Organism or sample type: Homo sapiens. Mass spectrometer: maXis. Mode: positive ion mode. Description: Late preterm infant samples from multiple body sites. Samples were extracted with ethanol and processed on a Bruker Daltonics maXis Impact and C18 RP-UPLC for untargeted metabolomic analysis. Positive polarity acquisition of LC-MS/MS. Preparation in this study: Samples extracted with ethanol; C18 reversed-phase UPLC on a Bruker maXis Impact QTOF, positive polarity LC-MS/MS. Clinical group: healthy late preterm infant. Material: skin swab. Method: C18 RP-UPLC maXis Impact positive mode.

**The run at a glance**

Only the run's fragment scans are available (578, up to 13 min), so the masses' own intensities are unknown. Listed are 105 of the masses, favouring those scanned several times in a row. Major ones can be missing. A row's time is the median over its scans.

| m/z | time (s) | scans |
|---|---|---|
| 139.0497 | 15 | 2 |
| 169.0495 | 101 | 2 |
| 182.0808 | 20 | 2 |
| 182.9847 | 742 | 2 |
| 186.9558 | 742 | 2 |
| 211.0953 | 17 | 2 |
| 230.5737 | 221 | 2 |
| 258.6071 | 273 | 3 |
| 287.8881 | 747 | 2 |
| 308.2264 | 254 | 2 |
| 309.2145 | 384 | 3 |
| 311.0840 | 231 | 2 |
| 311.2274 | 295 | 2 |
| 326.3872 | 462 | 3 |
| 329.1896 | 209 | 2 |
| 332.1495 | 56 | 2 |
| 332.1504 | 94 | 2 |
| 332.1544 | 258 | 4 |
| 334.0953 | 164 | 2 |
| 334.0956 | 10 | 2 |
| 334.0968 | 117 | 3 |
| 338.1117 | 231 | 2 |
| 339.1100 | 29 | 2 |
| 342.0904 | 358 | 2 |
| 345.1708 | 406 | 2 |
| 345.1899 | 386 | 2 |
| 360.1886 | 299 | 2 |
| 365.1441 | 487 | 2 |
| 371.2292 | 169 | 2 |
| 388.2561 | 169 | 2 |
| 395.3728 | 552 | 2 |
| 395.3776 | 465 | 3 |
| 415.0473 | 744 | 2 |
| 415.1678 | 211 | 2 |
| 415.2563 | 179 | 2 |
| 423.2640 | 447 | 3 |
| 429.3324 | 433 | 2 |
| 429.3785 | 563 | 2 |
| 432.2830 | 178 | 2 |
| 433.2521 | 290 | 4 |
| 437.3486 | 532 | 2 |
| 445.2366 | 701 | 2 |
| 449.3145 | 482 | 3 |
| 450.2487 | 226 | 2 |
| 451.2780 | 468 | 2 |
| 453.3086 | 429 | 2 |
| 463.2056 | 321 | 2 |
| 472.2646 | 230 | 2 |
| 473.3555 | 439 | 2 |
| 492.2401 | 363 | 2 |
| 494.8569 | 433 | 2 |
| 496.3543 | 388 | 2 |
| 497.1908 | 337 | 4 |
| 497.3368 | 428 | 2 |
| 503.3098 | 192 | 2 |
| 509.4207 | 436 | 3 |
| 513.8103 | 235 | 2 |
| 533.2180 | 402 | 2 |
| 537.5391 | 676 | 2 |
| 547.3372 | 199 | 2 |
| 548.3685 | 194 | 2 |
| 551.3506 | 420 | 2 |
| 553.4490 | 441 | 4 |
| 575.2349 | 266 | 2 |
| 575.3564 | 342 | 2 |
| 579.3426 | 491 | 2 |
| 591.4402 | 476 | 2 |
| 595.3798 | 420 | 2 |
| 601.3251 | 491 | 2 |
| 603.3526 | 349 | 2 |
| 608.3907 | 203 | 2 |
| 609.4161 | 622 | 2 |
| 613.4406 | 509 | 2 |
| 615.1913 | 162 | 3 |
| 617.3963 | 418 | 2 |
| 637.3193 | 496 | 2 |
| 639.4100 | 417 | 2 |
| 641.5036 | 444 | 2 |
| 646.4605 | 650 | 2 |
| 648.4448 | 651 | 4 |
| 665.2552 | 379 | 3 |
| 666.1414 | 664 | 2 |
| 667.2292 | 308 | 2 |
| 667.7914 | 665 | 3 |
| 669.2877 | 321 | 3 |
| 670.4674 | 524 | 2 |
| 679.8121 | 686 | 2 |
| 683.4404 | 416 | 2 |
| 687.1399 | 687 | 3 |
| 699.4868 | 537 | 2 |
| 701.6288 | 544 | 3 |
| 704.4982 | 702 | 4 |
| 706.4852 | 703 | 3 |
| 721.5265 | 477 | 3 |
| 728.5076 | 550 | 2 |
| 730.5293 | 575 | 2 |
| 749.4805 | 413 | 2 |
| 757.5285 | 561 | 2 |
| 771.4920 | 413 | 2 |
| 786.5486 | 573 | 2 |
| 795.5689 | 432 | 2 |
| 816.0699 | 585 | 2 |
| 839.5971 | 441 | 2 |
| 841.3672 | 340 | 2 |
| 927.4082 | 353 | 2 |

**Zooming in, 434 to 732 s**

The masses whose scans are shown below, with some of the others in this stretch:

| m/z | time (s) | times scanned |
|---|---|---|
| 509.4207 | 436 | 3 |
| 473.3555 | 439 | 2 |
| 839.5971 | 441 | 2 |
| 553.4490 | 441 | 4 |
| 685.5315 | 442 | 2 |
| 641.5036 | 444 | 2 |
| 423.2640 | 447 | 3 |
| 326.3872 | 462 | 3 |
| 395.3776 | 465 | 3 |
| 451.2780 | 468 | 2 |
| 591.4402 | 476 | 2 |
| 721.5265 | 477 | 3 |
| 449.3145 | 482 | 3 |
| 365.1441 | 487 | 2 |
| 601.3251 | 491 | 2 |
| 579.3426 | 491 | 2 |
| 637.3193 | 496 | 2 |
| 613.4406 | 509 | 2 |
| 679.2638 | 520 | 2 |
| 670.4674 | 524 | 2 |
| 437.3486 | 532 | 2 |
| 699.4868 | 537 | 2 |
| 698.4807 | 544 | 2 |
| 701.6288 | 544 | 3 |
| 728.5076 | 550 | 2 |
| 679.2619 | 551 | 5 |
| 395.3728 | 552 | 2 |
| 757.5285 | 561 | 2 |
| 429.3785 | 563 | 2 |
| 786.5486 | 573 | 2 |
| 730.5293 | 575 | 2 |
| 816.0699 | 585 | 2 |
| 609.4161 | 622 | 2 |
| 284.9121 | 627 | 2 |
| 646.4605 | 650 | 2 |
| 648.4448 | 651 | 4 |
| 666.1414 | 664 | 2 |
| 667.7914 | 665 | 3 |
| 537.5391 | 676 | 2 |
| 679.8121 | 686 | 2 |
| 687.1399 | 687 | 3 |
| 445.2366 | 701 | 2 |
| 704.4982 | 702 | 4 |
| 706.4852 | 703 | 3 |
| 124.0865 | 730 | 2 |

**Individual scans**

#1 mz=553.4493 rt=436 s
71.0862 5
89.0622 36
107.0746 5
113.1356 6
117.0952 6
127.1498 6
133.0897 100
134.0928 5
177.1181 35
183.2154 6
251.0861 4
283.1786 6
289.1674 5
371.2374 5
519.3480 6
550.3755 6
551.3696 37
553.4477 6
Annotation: Ion formula probably C28H61N2O8+. Another ion of the same compound would help confirm this. Much of the strong signal is not assigned to this ion.

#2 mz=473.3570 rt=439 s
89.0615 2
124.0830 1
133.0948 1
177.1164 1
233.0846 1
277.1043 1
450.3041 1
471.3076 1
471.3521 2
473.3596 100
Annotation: Ion formula probably C30H49O4+. This scan alone may not settle the call.

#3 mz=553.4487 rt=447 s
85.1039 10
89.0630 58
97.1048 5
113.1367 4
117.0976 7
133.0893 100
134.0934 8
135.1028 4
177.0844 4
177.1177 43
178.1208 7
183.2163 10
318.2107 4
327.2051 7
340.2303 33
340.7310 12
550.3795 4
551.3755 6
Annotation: Ion formula probably C28H61N2O8+. Another ion of the same compound would help confirm this. (p = 0.63)

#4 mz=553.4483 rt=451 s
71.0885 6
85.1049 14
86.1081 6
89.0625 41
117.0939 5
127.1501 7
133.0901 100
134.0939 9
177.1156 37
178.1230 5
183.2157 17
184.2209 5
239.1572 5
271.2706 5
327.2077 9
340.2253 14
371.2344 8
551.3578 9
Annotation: Ion formula probably C28H61N2O8+. Another ion of the same compound would help confirm this. (p = 0.71)

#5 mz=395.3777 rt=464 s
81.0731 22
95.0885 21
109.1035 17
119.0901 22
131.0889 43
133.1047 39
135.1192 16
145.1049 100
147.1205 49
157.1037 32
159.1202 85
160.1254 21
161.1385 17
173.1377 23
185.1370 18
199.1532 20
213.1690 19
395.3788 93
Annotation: No formula scored well. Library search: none.

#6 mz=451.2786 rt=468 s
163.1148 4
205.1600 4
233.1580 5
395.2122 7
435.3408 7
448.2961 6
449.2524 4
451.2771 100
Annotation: Mass differences fit C4H8 to 395.2122. Ion formula probably C27H40NaO4+. Another ion of the same compound would help confirm this.

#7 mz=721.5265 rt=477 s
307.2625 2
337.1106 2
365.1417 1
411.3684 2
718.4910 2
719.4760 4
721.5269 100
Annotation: Ion formula probably C40H74NaO9+. Another ion of the same compound would help confirm this.

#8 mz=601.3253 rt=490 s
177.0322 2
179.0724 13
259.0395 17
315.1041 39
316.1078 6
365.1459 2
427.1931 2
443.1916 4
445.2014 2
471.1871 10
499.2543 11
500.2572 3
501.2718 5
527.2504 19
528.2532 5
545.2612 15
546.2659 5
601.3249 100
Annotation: Mass differences fit C4H8 to 545.2612. Formula candidates: C30H49O12+, score 0.20. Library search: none.

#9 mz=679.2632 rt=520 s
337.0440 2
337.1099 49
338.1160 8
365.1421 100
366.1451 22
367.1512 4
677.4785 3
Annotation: Formula candidates: C33H43O15+, score 0.24. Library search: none.

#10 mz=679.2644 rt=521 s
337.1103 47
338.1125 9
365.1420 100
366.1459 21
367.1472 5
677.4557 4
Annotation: Formula candidates: C33H43O15+, score 0.21. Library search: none.

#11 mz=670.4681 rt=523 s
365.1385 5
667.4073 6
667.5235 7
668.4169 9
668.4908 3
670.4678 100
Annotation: Ion formula probably C38H65NNaO7+. Another ion of the same compound would help confirm this.

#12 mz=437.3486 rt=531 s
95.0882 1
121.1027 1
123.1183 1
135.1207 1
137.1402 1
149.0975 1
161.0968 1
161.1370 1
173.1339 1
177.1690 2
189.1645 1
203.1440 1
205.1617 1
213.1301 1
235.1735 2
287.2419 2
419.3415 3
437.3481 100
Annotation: Fragments with one fitting formula: 123.1183 C9H15+, 121.1027 C9H13+. No formula scored well. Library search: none.

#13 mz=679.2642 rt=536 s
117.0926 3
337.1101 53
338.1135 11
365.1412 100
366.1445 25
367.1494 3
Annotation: Formula candidates: C33H43O15+, score 0.30. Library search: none.

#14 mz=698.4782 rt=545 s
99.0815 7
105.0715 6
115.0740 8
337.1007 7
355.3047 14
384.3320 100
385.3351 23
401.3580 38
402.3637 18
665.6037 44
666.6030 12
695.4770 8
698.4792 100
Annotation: Ion formula probably C38H69NO8P+. This scan alone may not settle the call.

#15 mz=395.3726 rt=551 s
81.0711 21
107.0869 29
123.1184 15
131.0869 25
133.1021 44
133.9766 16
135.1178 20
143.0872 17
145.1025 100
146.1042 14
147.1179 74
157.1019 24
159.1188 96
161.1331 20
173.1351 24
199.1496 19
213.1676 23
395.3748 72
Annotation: Fragments with one fitting formula: 135.1178 C10H15+, 123.1184 C9H15+, 107.0869 C8H11+, 81.0711 C6H9+. No formula scored well. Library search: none.

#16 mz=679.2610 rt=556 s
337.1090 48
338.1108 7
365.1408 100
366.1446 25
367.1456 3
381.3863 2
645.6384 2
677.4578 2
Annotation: Formula candidates: C33H43O15+, score 0.41. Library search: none.

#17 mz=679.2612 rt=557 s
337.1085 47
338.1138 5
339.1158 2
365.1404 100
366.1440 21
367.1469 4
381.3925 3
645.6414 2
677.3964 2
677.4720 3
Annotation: Formula candidates: C33H43O15+, score 0.47. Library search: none.

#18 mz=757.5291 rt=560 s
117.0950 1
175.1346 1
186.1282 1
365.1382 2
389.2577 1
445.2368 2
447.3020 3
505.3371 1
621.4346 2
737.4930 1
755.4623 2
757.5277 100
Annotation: Ion formula probably C42H75N2NaO6P+. Another ion of the same compound would help confirm this. (p = 0.80)

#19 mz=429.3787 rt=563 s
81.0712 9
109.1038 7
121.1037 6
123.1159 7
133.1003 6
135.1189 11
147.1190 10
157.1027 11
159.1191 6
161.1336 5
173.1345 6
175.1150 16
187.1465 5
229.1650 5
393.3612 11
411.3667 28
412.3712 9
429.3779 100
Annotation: Mass differences fit H2O to 411.3667. Composition C29H49O2+; not identified further. This scan alone may not settle the call.

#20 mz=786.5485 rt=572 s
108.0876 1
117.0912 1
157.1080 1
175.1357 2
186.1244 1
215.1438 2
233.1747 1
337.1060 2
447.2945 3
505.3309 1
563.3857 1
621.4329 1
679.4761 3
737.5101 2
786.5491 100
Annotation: Ion formula probably C44H78NNaO7P+. Another ion of the same compound would help confirm this. (p = 0.57)

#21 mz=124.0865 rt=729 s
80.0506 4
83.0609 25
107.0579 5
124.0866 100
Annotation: Composition C6H10N3+; not identified further. (p = 1.00)

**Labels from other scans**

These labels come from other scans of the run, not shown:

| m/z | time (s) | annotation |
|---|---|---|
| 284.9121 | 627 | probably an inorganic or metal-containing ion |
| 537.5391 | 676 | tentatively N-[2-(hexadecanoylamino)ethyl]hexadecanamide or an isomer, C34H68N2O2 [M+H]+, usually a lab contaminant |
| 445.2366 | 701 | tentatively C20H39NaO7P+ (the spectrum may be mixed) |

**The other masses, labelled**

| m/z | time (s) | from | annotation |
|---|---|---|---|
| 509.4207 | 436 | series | probably a PEG-type polymer or detergent, one of a series 44.026 Da apart in neutral mass |
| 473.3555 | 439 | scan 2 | tentatively C30H49O4+ |
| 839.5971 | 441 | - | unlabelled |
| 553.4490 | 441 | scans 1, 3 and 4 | tentatively C28H61N2O8+ (the spectrum may be mixed) |
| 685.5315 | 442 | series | probably a PEG-type polymer or detergent, one of a series 44.026 Da apart in neutral mass |
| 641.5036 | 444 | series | probably a PEG-type polymer or detergent, one of a series 44.026 Da apart in neutral mass |
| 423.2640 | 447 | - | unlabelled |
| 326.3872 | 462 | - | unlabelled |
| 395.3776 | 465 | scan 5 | unlabelled |
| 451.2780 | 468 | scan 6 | tentatively C27H40NaO4+ |
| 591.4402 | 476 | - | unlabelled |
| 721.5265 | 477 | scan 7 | tentatively C40H74NaO9+ |
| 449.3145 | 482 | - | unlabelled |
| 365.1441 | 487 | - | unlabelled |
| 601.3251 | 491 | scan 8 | unlabelled |
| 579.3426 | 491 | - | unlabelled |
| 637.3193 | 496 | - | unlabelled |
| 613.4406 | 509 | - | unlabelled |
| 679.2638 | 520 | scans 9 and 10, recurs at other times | unlabelled (perhaps background, or a peak's tail) |
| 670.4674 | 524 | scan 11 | tentatively C38H65NNaO7+ |
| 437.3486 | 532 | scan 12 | unlabelled |
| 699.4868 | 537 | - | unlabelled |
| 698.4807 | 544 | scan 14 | tentatively C38H69NO8P+ |
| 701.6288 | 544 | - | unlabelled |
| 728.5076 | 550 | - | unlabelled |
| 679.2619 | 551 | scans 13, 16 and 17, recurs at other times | unlabelled (perhaps background, or a peak's tail) |
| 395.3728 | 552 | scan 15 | unlabelled |
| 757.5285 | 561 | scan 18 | tentatively C42H75N2NaO6P+ |
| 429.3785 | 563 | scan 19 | probably C29H49O2+ |
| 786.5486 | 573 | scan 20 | tentatively C44H78NNaO7P+ |
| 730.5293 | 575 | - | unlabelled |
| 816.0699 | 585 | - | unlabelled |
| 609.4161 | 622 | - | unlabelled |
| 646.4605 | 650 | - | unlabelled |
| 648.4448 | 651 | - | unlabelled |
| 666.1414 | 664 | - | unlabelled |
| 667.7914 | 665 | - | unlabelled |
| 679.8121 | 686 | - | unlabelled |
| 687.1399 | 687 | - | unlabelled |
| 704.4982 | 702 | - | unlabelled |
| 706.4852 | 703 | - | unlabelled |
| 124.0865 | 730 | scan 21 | C6H10N3+ |